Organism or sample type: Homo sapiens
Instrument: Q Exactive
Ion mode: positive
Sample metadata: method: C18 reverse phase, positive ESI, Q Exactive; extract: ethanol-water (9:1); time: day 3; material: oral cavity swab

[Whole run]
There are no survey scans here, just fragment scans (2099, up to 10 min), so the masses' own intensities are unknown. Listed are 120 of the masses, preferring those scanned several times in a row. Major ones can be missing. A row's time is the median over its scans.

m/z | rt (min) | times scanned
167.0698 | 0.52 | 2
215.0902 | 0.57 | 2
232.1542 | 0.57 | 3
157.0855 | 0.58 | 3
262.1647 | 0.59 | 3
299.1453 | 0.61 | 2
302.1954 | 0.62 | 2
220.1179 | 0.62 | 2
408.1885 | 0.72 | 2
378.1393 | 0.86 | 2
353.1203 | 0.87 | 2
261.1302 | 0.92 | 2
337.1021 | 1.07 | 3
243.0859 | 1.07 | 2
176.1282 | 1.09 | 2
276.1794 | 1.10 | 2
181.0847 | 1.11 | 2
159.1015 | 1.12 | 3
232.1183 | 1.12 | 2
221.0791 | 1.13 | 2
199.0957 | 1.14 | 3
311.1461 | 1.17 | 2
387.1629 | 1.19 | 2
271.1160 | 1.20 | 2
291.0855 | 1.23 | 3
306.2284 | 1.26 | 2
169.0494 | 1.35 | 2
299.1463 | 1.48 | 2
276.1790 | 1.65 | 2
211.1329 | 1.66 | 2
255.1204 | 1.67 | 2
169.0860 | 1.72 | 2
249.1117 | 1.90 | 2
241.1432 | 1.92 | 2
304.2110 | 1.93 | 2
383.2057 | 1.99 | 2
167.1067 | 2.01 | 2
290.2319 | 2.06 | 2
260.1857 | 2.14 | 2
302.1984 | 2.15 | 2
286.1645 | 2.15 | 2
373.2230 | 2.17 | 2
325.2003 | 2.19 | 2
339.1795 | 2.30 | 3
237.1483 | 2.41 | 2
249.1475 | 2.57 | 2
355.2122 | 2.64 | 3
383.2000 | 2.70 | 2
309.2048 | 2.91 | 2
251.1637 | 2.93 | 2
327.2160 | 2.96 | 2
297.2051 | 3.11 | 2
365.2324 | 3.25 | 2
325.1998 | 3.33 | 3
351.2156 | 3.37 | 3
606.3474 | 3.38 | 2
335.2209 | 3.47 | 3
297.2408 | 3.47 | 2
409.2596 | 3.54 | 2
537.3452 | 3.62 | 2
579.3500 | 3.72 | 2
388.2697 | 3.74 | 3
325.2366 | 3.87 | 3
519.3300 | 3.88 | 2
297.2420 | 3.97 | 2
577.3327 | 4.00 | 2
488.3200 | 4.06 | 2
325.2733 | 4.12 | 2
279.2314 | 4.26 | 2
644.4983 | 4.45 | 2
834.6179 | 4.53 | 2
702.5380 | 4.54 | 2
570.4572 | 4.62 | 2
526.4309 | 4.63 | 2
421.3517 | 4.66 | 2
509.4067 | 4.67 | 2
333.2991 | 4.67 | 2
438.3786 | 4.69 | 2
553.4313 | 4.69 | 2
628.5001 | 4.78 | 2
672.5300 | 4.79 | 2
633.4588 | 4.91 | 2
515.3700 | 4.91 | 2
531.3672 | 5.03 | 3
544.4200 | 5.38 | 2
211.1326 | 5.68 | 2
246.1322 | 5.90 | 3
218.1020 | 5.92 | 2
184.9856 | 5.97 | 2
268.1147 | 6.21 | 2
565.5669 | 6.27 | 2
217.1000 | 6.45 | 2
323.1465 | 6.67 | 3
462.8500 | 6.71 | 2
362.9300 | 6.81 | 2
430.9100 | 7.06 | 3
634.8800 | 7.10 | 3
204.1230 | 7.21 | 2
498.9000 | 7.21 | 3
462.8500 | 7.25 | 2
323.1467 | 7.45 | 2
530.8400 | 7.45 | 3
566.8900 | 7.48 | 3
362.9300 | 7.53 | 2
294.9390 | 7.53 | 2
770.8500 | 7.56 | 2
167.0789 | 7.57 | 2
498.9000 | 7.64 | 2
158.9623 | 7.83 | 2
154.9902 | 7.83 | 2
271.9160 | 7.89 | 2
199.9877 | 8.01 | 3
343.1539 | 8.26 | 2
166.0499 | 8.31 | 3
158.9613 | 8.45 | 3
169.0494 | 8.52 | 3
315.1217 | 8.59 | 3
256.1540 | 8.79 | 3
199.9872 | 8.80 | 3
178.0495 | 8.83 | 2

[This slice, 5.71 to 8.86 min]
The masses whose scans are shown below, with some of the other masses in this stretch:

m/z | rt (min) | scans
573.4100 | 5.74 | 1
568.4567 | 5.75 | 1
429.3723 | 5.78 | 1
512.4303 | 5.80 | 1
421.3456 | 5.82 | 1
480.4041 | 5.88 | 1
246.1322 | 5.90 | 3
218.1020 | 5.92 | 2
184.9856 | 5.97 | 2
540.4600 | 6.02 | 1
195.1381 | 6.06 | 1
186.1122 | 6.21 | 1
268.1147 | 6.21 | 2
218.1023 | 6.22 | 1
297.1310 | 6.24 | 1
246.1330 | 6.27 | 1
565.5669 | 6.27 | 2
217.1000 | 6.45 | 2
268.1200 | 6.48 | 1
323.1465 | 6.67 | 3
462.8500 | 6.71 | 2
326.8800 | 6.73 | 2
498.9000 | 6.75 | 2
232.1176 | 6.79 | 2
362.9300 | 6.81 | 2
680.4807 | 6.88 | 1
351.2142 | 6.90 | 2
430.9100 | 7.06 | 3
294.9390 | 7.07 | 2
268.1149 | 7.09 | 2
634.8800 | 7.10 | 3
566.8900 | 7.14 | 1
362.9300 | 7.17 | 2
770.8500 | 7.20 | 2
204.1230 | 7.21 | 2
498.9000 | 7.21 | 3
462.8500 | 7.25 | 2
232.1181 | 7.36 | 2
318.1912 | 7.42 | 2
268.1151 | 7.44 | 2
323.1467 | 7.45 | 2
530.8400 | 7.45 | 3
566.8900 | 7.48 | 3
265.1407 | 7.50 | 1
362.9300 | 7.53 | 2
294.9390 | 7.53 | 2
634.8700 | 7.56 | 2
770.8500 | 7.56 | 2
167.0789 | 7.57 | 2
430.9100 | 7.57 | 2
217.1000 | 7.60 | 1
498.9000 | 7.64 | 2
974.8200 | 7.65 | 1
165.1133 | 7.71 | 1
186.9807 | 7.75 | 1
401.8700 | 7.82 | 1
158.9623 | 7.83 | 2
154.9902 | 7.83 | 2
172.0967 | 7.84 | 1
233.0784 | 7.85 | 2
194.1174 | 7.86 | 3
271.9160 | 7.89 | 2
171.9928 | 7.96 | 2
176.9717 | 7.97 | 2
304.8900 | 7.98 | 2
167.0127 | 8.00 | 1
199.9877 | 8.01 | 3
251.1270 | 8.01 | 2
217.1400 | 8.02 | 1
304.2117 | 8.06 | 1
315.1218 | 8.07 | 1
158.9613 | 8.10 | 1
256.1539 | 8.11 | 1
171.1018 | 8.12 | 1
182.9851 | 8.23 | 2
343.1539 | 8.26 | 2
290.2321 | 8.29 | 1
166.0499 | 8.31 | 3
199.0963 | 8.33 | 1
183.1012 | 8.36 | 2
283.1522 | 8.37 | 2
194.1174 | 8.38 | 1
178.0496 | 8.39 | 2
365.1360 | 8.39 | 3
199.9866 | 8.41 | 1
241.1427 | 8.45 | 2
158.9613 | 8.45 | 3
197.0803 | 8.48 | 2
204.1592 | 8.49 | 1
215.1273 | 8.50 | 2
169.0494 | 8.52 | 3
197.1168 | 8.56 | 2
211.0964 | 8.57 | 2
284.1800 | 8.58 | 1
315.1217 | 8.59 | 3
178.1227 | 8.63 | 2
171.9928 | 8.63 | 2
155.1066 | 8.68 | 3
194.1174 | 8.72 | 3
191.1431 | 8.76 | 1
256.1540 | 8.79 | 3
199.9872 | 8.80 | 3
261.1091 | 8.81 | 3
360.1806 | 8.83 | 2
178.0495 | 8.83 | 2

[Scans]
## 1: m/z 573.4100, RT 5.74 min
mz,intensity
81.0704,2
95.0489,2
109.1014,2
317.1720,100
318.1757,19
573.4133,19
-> Likely formula C33H58O6 ([M+Na]+, ion C33H58NaO6+). (p = 0.95).
Peak formulas, by exact mass:
- m/z 317.1720 C17H26NaO4+
- m/z 573.4133 C33H58NaO6+ precursor

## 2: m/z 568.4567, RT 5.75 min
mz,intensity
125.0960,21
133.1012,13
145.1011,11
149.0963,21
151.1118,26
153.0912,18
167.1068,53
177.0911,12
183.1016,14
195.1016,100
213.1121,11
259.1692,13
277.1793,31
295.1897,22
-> Elutes with scan 1, and the two masses fit one molecule, C33H58O6, as [M+Na]+ there and [M+NH4]+ here. That would make the ion C33H62NO6+.
Peak formulas, by exact mass:
- m/z 145.1011 C11H13+
- m/z 151.1118 C10H15O+
- m/z 167.1068 C10H15O2+
- m/z 177.0911 C11H13O2+
- m/z 183.1016 C10H15O3+
- m/z 195.1016 C11H15O3+
- m/z 213.1121 C11H17O4+
- m/z 259.1692 C17H23O2+
- m/z 277.1793 C17H25O3+
- m/z 295.1897 C17H27O4+

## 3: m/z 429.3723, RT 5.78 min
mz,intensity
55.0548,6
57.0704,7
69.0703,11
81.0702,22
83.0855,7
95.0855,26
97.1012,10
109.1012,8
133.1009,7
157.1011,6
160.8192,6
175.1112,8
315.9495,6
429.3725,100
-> Likely formula C29H48O2 ([M+H]+, ion C29H49O2+). (p = 0.98).
Peak formulas, by exact mass:
- m/z 55.0548 C4H7+
- m/z 57.0704 C4H9+
- m/z 69.0703 C5H9+
- m/z 81.0702 C6H9+
- m/z 83.0855 C6H11+
- m/z 95.0855 C7H11+
- m/z 97.1012 C7H13+
- m/z 109.1012 C8H13+
- m/z 157.1011 C12H13+
- m/z 175.1112 C12H15O+
- m/z 429.3725 C29H49O2+ precursor
Candidates for C29H48O2 [M+H]+, with the chance of each:
- CCC(CCC(C)C1CCC2C3C(=O)C=C4CC(O)CCC4(C)C3CCC12C)C(C)C 31%
- 6alpha-hydroxystigmast-4-en-3-one, CCC(CCC(C)C1CCC2C3CC(O)C4=CC(=O)CCC4(C)C3CCC12C)C(C)C 10%
- CCC(CCC(C)C1CCC2C3C(C=O)=C4CC(O)CCC4(C)C3CCC12C)C(C)C 9%
- CCC(CCC(C)C1CCC2C3CC(=O)C4(O)CC=CCC4(C)C3CCC12C)C(C)C 6%
- CCC(CCC(C)C1CCC2C3C(=O)C=C4CCC(O)CC4(C)C3CCC12C)C(C)C 5%
- other 39%

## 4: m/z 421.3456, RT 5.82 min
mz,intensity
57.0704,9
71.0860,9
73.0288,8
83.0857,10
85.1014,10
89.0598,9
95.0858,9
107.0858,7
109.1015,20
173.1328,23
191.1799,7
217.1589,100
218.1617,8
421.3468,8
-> Composition C30H45O+; not identified further. (p = 0.98).
Peak formulas, by exact mass:
- m/z 57.0704 C4H9+
- m/z 71.0860 C5H11+
- m/z 83.0857 C6H11+
- m/z 85.1014 C6H13+
- m/z 95.0858 C7H11+
- m/z 107.0858 C8H11+
- m/z 109.1015 C8H13+
- m/z 173.1328 C13H17+
- m/z 191.1799 C14H23+
- m/z 217.1589 C15H21O+
- m/z 421.3468 C30H45O+ precursor

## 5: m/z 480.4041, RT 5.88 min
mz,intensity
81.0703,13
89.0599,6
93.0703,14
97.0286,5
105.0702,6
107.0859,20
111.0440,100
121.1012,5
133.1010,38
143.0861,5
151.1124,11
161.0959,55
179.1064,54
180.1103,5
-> Likely formula C29H50O4 ([M+NH4]+, ion C29H54NO4+). (p = 0.97).
Peak formulas, by exact mass:
- m/z 81.0703 C6H9+
- m/z 93.0703 C7H9+
- m/z 97.0286 C5H5O2+
- m/z 105.0702 C8H9+
- m/z 107.0859 C8H11+
- m/z 111.0440 C6H7O2+
- m/z 143.0861 C11H11+
- m/z 151.1124 C10H15O+
- m/z 161.0959 C11H13O+
- m/z 179.1064 C11H15O2+

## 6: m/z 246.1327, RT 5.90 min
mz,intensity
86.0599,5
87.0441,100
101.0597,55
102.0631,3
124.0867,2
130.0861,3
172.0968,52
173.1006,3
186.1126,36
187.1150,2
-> Likely formula C11H19NO5 ([M+H]+, ion C11H20NO5+). (p = 0.92).
Peak formulas, by exact mass:
- m/z 86.0599 C4H8NO+ (C7H12O4 lost)
- m/z 87.0441 C4H7O2+ (C7H13NO3 lost)
- m/z 101.0597 C5H9O2+ (C6H11NO3 lost)
- m/z 172.0968 C8H14NO3+ (C3H6O2 lost)
- m/z 186.1126 C9H16NO3+ (C2H4O2 lost)
Candidates for C11H19NO5 [M+H]+, with the chance of each:
- CCC(=O)OCCN(CCOC(C)=O)C(C)=O (in silico) 14%
- CCC(=O)N(CCOC(C)=O)CCOC(C)=O (in silico) 5%
- other 81%

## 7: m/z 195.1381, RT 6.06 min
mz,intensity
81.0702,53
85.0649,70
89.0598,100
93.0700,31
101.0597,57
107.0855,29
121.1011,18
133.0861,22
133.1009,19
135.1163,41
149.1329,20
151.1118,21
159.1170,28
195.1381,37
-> Composition C12H19O2+; not identified further. (p = 1.00).
Peak formulas, by exact mass:
- m/z 81.0702 C6H9+ (C6H10O2 lost)
- m/z 85.0649 C5H9O+ (C7H10O lost)
- m/z 93.0700 C7H9+ (C5H10O2 lost)
- m/z 101.0597 C5H9O2+ (C7H10 lost)
- m/z 107.0855 C8H11+ (C4H8O2 lost)
- m/z 135.1163 C10H15+ (C2H4O2 lost)
- m/z 149.1329 C11H17+ (CH2O2 lost)
- m/z 151.1118 C10H15O+ (C2H4O lost)
- m/z 159.1170 C12H15+ (2 H2O lost)
- m/z 195.1381 C12H19O2+ precursor

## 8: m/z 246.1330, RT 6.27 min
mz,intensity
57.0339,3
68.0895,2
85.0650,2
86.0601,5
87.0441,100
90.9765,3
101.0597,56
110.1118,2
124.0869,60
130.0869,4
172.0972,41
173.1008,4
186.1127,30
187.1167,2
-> Likely formula C11H19NO5 ([M+H]+, ion C11H20NO5+). (p = 0.92).
Peak formulas, by exact mass:
- m/z 86.0601 C4H8NO+ (C7H12O4 lost)
- m/z 87.0441 C4H7O2+ (C7H13NO3 lost)
- m/z 101.0597 C5H9O2+ (C6H11NO3 lost)
- m/z 130.0869 C6H12NO2+ (C5H8O3 lost)
- m/z 172.0972 C8H14NO3+ (C3H6O2 lost)
- m/z 186.1127 C9H16NO3+ (C2H4O2 lost)
Candidates for C11H19NO5 [M+H]+, with the chance of each:
- CCC(=O)OCCN(CCOC(C)=O)C(C)=O (in silico) 14%
- CCC(=O)N(CCOC(C)=O)CCOC(C)=O (in silico) 5%
- other 81%

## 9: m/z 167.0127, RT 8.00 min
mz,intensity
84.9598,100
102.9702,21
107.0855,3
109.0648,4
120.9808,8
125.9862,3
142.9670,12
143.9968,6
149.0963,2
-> Reads as inorganic or metal-containing ion. (p = 0.80)

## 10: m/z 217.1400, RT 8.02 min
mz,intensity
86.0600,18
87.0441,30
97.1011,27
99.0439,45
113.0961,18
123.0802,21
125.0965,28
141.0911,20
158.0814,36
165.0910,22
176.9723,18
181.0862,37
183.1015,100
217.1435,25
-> No annotation.

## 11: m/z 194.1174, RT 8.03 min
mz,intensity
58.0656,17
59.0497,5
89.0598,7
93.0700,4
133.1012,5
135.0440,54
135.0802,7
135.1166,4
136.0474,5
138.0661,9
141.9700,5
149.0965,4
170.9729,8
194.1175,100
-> Likely formula C11H15NO2 ([M+H]+, ion C11H16NO2+). (p = 0.84).
Peak formulas, by exact mass:
- m/z 58.0656 C3H8N+ (C8H8O2 lost)
- m/z 59.0497 C3H7O+ (C8H9NO lost)
- m/z 93.0700 C7H9+ (C4H7NO2 lost)
- m/z 135.0440 C8H7O2+ (C3H9N lost)
- m/z 135.1166 C10H15+ (CHNO2 lost)
- m/z 194.1175 C11H16NO2+ precursor

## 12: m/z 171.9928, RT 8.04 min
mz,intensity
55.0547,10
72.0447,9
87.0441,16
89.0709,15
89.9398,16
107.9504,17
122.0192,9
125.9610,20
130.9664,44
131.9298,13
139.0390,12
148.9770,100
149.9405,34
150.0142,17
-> Likely iron adduct ion: FeC4H8N2O2+. A better scan would help confirm this. (p = 0.92)

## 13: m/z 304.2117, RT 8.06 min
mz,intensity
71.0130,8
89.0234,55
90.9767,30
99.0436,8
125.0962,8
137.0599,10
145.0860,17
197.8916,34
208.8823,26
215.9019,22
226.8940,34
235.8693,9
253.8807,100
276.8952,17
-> By mass alone: 89.0234 C3H5O3+, 71.0130 C3H3O2+.

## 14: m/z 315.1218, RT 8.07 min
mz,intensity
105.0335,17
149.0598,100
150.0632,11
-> Likely Diethylene glycol dibenzoate, O=C(OCCOCCOC(=O)c1ccccc1)c1ccccc1 (C18H18O5, [M+H]+). (p = 0.84).
Peak formulas, by exact mass:
- m/z 105.0335 C7H5O+ benzoyl
- m/z 149.0598 C9H9O2+ (C9H10O3 lost)
Candidates for C18H18O5 [M+H]+, with the chance of each:
- Diethylene glycol dibenzoate, O=C(OCCOCCOC(=O)c1ccccc1)c1ccccc1 84%
- other 16%

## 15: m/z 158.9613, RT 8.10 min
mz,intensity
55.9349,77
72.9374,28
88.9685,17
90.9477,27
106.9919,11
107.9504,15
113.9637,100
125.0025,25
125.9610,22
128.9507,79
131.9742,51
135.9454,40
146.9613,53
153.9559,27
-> Reads as salt cluster ion. (p = 0.80)

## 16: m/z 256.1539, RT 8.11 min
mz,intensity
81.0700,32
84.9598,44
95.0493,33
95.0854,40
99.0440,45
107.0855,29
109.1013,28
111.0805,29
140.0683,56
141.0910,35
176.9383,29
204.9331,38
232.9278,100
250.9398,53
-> Composition C13H22NO4+; not identified further. This ion alone may not settle the call. (p = 0.94).
Peak formulas, by exact mass:
- m/z 81.0700 C6H9+ (C7H13NO4 lost)
- m/z 95.0493 C6H7O+ (C7H15NO3 lost)
- m/z 95.0854 C7H11+ (C6H11NO4 lost)
- m/z 99.0440 C5H7O2+ (C8H15NO2 lost)
- m/z 107.0855 C8H11+ (C5H11NO4 lost)
- m/z 109.1013 C8H13+ (C5H9NO4 lost)
- m/z 111.0805 C7H11O+ (C6H11NO3 lost)
- m/z 141.0910 C8H13O2+ (C5H9NO2 lost)

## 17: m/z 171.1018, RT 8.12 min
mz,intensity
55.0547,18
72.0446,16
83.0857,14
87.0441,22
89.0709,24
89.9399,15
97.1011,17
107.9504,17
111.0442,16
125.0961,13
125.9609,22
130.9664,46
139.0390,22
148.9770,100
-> Likely formula C9H14O3 ([M+H]+, ion C9H15O3+). Some main peaks are unassigned, so the spectrum may be mixed.

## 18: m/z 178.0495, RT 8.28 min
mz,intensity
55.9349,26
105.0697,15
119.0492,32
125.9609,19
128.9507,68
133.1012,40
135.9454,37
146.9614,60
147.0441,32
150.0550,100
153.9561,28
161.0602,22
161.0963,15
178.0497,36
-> Ion formula probably C9H8NO3+. Some main peaks are unassigned, so the spectrum may be mixed.

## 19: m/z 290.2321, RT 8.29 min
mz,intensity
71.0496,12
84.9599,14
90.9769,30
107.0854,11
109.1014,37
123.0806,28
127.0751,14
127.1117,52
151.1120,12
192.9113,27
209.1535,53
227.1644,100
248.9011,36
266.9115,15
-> Ion formula probably C15H32NO4+. (p = 0.85).
Peak formulas, by exact mass:
- m/z 71.0496 C4H7O+
- m/z 107.0854 C8H11+
- m/z 109.1014 C8H13+
- m/z 127.0751 C7H11O2+
- m/z 127.1117 C8H15O+ (C7H17NO3 lost)
- m/z 151.1120 C10H15O+
- m/z 209.1535 C13H21O2+
- m/z 227.1644 C13H23O3+

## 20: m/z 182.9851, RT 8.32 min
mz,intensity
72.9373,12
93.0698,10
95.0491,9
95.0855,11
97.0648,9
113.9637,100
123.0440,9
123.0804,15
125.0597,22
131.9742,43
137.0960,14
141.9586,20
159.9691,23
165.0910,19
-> Likely iron adduct ion: FeC5H7N2O2+. (p = 0.93)

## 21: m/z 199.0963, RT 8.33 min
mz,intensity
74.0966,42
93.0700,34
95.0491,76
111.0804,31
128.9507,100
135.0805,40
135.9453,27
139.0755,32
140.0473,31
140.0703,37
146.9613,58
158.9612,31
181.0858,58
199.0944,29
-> Likely formula C10H14O4 ([M+H]+, ion C10H15O4+). A better scan would help confirm this. (p = 0.87).
Peak formulas, by exact mass:
- m/z 93.0700 C7H9+ (C3H6O4 lost)
- m/z 95.0491 C6H7O+ (C4H8O3 lost)
- m/z 111.0804 C7H11O+ (C3H4O3 lost)
- m/z 139.0755 C8H11O2+ (C2H4O2 lost)
- m/z 181.0858 C10H13O3+ (H2O lost)
- m/z 199.0944 C10H15O4+ precursor
Candidates for C10H14O4 [M+H]+, with the chance of each:
- 1-(2-methyl-5-oxooxolan-2-yl)pentane-1,4-dione, CC(=O)CCC(=O)C1(C)CCC(=O)O1 32%
- 2-(3-carboxy-2-hydroxypropyl)-3-methyl-2-cyclopentenone, CC1=C(CC(O)CC(=O)O)C(=O)CC1 5%
- Stagonolide d, CC1OC(=O)CCC(O)C=CC2OC12 4%
- other 59%

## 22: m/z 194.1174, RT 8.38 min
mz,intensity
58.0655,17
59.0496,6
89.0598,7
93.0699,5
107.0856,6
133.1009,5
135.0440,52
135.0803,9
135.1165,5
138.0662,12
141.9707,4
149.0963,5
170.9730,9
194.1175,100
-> Likely formula C11H15NO2 ([M+H]+, ion C11H16NO2+). (p = 0.84).
Peak formulas, by exact mass:
- m/z 58.0655 C3H8N+ (C8H8O2 lost)
- m/z 59.0496 C3H7O+ (C8H9NO lost)
- m/z 93.0699 C7H9+ (C4H7NO2 lost)
- m/z 107.0856 C8H11+ (C3H5NO2 lost)
- m/z 135.0440 C8H7O2+ (C3H9N lost)
- m/z 135.1165 C10H15+ (CHNO2 lost)
- m/z 194.1175 C11H16NO2+ precursor

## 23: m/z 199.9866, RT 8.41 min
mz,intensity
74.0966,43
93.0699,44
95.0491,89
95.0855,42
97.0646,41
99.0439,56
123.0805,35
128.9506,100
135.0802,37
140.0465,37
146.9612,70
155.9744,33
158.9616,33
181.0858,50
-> Likely iron adduct ion: FeC5H8N2O3+. (p = 0.95)

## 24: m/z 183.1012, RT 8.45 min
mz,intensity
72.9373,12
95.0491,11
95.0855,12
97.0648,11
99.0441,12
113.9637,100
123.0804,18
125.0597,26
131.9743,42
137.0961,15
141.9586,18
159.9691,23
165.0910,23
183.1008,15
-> Likely formula C10H14O3 ([M+H]+, ion C10H15O3+). Some main peaks are unassigned, so the spectrum may be mixed.

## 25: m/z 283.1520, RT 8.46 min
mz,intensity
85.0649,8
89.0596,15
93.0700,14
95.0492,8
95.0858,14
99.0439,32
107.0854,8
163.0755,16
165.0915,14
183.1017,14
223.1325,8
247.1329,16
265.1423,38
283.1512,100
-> Candidate ion formulas, none certain: C15H23O5+, score 0.88. If C15H23O5+: fragments: 265.1423 C15H21O4+, 247.1329 C15H19O3+, 223.1325 C13H19O3+, 183.1017 C10H15O3+, 165.0915 C10H13O2+, 163.0755 C10H11O2+, 107.0854 C8H11+, 99.0439 C5H7O2+, 95.0858 C7H11+, 95.0492 C6H7O+, 93.0700 C7H9+, 89.0596 C4H9O2+, 85.0649 C5H9O+. Losses from the precursor: H2O to 265.1423, 2 H2O to 247.1329, C2H4O2 to 223.1325.

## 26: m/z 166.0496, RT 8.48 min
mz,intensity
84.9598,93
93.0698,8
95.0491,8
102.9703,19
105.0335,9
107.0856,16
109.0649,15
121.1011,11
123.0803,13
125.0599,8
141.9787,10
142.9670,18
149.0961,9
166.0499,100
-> Ion formula probably C8H8NO3+. This spectrum alone may not be enough to confirm it. Some main peaks are unassigned, so the spectrum may be mixed.

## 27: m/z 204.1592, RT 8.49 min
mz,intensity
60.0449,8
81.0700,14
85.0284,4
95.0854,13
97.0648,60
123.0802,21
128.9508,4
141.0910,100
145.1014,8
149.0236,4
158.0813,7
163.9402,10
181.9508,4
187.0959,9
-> Likely formula C10H18O3 ([M+NH4]+, ion C10H22NO3+). (p = 0.94).
Peak formulas, by exact mass:
- m/z 81.0700 C6H9+
- m/z 85.0284 C4H5O2+
- m/z 95.0854 C7H11+
- m/z 97.0648 C6H9O+
- m/z 141.0910 C8H13O2+

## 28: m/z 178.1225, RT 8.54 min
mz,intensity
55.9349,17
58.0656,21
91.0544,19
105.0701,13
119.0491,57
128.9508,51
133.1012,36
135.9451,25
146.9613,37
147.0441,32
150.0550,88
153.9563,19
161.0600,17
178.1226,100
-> Likely formula C11H15NO ([M+H]+, ion C11H16NO+). Some main peaks are unassigned, so the spectrum may be mixed.

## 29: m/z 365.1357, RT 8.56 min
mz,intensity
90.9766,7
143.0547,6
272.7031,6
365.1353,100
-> Ion formula probably C20H22NaO5+. A better scan would help confirm this.

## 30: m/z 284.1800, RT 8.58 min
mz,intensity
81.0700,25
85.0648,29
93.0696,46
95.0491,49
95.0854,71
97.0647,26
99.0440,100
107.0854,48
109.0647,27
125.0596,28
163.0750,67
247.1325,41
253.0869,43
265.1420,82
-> Ion formula probably C12H27O7+. The selected precursor is its M+1 isotope peak. (p = 0.54)

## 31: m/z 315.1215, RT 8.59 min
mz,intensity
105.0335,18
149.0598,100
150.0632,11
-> Likely Diethylene glycol dibenzoate, O=C(OCCOCCOC(=O)c1ccccc1)c1ccccc1 (C18H18O5, [M+H]+). (p = 0.84).
Peak formulas, by exact mass:
- m/z 105.0335 C7H5O+ benzoyl
- m/z 149.0598 C9H9O2+ (C9H10O3 lost)
Candidates for C18H18O5 [M+H]+, with the chance of each:
- Diethylene glycol dibenzoate, O=C(OCCOCCOC(=O)c1ccccc1)c1ccccc1 84%
- other 16%

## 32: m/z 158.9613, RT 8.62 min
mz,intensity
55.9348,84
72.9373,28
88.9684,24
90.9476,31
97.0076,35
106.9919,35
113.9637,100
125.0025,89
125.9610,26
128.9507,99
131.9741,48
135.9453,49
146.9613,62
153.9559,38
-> Reads as inorganic or metal-containing ion. (p = 0.80)

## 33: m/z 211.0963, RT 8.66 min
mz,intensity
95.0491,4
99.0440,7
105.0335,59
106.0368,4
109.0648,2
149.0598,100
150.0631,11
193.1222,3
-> [M+H]+ of C11H14O4; a weak lead is 2-(2-Hydroxyethoxy)ethyl benzoate, O=C(OCCOCCO)c1ccccc1 or something close to it. (p = 0.52). Likely class: Benzene and substituted derivatives.
Peak formulas, by exact mass:
- m/z 99.0440 C5H7O2+ (C6H8O2 lost)
- m/z 105.0335 C7H5O+ (C4H10O3 lost)
- m/z 149.0598 C9H9O2+ (C2H6O2 lost)
Candidates for C11H14O4 [M+H]+, with the chance of each:
- 2-(2-Hydroxyethoxy)ethyl benzoate, O=C(OCCOCCO)c1ccccc1 45%
- other 55%

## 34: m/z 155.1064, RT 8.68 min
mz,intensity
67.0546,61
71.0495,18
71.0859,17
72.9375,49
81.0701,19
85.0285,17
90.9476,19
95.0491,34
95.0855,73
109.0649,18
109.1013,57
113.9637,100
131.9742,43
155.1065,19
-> Composition C9H15O2+; not identified further. (p = 1.00).
Peak formulas, by exact mass:
- m/z 67.0546 C5H7+ (C4H8O2 lost)
- m/z 71.0495 C4H7O+ (C5H8O lost)
- m/z 71.0859 C5H11+ (C4H4O2 lost)
- m/z 81.0701 C6H9+ (C3H6O2 lost)
- m/z 85.0285 C4H5O2+ (C5H10 lost)
- m/z 95.0491 C6H7O+ (C3H8O lost)
- m/z 95.0855 C7H11+ (C2H4O2 lost)
- m/z 109.0649 C7H9O+ (C2H6O lost)
- m/z 109.1013 C8H13+ (CH2O2 lost)
- m/z 155.1065 C9H15O2+ precursor
Candidates, with the chance of each:
- 5-pentyl-3H-furan-2-one, CCCCCC1=CCC(=O)O1 as [M+H]+ 5%
- 4-oxononanoic acid, CCCCCC(=O)CCC(=O)O as [M+H-H2O]+ 5%
- other 90%

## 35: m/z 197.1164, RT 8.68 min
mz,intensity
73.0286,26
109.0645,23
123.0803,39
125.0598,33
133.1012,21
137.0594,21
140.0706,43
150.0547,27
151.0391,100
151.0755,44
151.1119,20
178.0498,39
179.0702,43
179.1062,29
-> Composition C11H17O3+; not identified further. (p = 1.00).
Peak formulas, by exact mass:
- m/z 73.0286 C3H5O2+ (C8H12O lost)
- m/z 109.0645 C7H9O+ (C4H8O2 lost)
- m/z 125.0598 C7H9O2+ (C4H8O lost)
- m/z 137.0594 C8H9O2+ (C3H8O lost)
- m/z 151.0755 C9H11O2+ (C2H6O lost)
- m/z 151.1119 C10H15O+ (CH2O2 lost)
- m/z 179.1062 C11H15O2+ (H2O lost)
Candidates for C11H16O3 [M+H]+, with the chance of each:
- Loliolide, CC1(C)CC(O)CC2(C)OC(=O)C=C12 14%
- other 86%

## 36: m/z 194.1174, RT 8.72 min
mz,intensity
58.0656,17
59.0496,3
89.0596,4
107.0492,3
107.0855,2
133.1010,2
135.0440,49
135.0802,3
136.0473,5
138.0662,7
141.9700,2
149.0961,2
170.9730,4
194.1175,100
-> Composition C11H16NO2+; not identified further. (p = 1.00).
Peak formulas, by exact mass:
- m/z 58.0656 C3H8N+ (C8H8O2 lost)
- m/z 59.0496 C3H7O+ (C8H9NO lost)
- m/z 107.0492 C7H7O+ (C4H9NO lost)
- m/z 107.0855 C8H11+ (C3H5NO2 lost)
- m/z 135.0440 C8H7O2+ (C3H9N lost)
- m/z 194.1175 C11H16NO2+ precursor

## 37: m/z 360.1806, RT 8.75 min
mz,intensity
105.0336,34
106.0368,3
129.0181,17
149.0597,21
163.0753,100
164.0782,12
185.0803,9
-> Likely formula C20H22O5 ([M+NH4]+, ion C20H26NO5+). (p = 0.95).
Peak formulas, by exact mass:
- m/z 105.0336 C7H5O+
- m/z 129.0181 C5H5O4+
- m/z 149.0597 C9H9O2+
- m/z 163.0753 C10H11O2+ (C10H15NO3 lost)
- m/z 185.0803 C9H13O4+ (C11H13NO lost)

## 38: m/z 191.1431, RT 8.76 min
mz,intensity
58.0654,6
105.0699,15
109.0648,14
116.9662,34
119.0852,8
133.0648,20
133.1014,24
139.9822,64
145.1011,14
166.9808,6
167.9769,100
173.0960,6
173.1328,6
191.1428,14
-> Composition C13H19O+; not identified further. Some main peaks are unassigned, so the spectrum may be mixed.

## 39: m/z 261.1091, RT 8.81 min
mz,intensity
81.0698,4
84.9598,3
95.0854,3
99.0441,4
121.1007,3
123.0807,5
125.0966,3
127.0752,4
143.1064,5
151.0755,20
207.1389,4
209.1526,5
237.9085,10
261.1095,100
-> Likely formula C13H18O4 ([M+Na]+, ion C13H18NaO4+). This ion alone may not settle the call. (p = 0.92).
Peak formulas, by exact mass:
- m/z 81.0698 C6H9+ (C7H9NaO4 lost)
- m/z 95.0854 C7H11+ (C6H7NaO4 lost)
- m/z 99.0441 C5H7O2+ (C8H11NaO2 lost)
- m/z 127.0752 C7H11O2+ (C6H7NaO2 lost)
- m/z 143.1064 C8H15O2+ (C5H3NaO2 lost)
- m/z 151.0755 C9H11O2+ (C4H7NaO2 lost)
- m/z 261.1095 C13H18NaO4+ precursor

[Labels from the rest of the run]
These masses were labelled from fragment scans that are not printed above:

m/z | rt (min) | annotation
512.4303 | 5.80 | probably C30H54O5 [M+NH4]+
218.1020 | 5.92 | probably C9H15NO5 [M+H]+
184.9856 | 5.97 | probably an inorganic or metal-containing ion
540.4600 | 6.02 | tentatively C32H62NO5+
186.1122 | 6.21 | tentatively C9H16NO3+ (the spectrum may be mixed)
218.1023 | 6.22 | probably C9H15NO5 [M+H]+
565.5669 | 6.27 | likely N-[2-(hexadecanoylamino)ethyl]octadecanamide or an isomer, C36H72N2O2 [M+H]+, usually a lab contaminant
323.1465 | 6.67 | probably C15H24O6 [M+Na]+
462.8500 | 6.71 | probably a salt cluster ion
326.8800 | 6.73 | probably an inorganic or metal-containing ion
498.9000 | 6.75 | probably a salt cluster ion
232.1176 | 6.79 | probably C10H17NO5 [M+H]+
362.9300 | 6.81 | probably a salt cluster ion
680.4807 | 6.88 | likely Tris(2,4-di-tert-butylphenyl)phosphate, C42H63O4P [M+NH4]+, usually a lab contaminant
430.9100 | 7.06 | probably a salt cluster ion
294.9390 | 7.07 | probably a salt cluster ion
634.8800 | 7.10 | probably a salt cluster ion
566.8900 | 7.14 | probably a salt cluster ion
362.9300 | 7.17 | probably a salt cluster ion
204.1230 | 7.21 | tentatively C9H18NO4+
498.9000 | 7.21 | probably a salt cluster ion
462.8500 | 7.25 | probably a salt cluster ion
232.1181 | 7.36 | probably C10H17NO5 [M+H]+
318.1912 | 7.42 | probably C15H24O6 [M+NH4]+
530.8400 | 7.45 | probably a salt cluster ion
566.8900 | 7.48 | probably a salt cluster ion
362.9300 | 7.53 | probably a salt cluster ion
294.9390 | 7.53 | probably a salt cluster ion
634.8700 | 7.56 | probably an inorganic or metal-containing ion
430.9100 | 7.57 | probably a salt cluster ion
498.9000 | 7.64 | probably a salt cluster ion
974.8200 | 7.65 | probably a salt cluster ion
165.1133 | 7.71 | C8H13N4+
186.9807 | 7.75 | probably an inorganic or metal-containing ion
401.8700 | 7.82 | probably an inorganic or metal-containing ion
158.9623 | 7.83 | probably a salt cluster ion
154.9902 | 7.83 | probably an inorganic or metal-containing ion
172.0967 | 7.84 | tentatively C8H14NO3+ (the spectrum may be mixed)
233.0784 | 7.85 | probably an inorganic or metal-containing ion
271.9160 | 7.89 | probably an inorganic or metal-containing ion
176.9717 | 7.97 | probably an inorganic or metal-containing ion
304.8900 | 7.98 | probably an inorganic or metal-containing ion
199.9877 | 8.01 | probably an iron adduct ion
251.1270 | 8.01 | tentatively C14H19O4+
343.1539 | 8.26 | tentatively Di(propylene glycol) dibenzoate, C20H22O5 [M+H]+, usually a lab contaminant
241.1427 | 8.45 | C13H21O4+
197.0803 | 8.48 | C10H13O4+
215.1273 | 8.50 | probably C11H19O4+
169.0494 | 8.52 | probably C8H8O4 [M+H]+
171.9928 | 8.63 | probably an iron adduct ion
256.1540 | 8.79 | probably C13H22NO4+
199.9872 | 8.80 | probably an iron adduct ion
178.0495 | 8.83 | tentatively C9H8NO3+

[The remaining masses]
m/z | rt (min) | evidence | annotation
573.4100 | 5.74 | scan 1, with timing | probably [M+Na]+ of the molecule that gives 568.4567 (C33H58O6)
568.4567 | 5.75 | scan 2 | probably C33H58O6 [M+NH4]+
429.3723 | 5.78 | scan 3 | probably C29H48O2 [M+H]+
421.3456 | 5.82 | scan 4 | C30H45O+
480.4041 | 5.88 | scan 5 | probably C29H50O4 [M+NH4]+
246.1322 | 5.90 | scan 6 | probably C11H19NO5 [M+H]+
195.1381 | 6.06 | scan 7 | C12H19O2+
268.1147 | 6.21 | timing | probably [M+Na]+ of the molecule that gives 246.1330 (C11H19NO5)
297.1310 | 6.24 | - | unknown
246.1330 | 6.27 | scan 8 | probably C11H19NO5 [M+H]+
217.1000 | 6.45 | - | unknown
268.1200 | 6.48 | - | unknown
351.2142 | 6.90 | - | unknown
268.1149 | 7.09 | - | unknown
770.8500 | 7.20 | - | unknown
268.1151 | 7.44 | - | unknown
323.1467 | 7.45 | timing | probably [M+Na]+ of the molecule that gives 318.1912 (C15H24O6)
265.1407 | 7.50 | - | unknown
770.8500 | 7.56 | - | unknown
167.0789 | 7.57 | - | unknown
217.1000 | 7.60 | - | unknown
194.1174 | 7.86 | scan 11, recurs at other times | probably C11H15NO2 [M+H]+ (perhaps background, or a peak's tail)
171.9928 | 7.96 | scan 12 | probably an iron adduct ion
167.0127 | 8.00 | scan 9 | probably an inorganic or metal-containing ion
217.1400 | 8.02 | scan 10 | unknown
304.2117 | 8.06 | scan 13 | unknown
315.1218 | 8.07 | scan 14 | likely Diethylene glycol dibenzoate, C18H18O5 [M+H]+, usually a lab contaminant
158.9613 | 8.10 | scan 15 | probably a salt cluster ion
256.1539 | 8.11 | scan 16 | probably C13H22NO4+
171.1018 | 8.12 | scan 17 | probably C9H14O3 [M+H]+ (the spectrum may be mixed)
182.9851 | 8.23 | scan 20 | probably an iron adduct ion
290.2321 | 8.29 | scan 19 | tentatively C15H32NO4+
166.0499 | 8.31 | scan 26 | tentatively C8H8NO3+ (the spectrum may be mixed)
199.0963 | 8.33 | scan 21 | probably C10H14O4 [M+H]+
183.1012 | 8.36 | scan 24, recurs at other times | probably C10H14O3 [M+H]+ (the spectrum may be mixed) (perhaps background, or a peak's tail)
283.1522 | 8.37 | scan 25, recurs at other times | unknown (perhaps background, or a peak's tail)
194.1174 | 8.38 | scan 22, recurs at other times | probably C11H15NO2 [M+H]+ (perhaps background, or a peak's tail)
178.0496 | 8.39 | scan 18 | tentatively C9H8NO3+ (the spectrum may be mixed)
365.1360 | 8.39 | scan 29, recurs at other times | tentatively C20H22NaO5+ (perhaps background, or a peak's tail)
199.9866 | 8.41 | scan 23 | probably an iron adduct ion
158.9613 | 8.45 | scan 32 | probably an inorganic or metal-containing ion
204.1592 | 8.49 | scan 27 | probably C10H18O3 [M+NH4]+
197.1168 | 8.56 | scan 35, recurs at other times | C11H17O3+ (perhaps background, or a peak's tail)
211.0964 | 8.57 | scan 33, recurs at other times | tentatively 2-(2-Hydroxyethoxy)ethyl benzoate or an isomer, C11H14O4 [M+H]+, usually a lab contaminant (perhaps background, or a peak's tail)
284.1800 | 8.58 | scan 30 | perhaps an isotope peak of C12H27O7+
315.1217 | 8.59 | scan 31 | likely Diethylene glycol dibenzoate, C18H18O5 [M+H]+, usually a lab contaminant
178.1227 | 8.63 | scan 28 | probably C11H15NO [M+H]+ (the spectrum may be mixed)
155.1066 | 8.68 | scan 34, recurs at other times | C9H15O2+ (perhaps background, or a peak's tail)
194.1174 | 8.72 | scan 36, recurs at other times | C11H16NO2+ (perhaps background, or a peak's tail)
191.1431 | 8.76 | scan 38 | probably C13H19O+ (the spectrum may be mixed)
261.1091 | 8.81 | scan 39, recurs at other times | probably C13H18O4 [M+Na]+ (perhaps background, or a peak's tail)
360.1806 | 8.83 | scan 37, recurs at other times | probably C20H22O5 [M+NH4]+ (perhaps background, or a peak's tail)

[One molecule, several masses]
- At 5.75 min, 2 masses probably come from one molecule, C33H58O6: 568.4567 [M+NH4]+ and 573.4100 [M+Na]+.
- At 6.27 min, 2 masses probably come from one molecule, C11H19NO5: 246.1330 [M+H]+ and 268.1147 [M+Na]+.
- At 7.42 min, 2 masses probably come from one molecule, C15H24O6: 318.1912 [M+NH4]+ and 323.1467 [M+Na]+.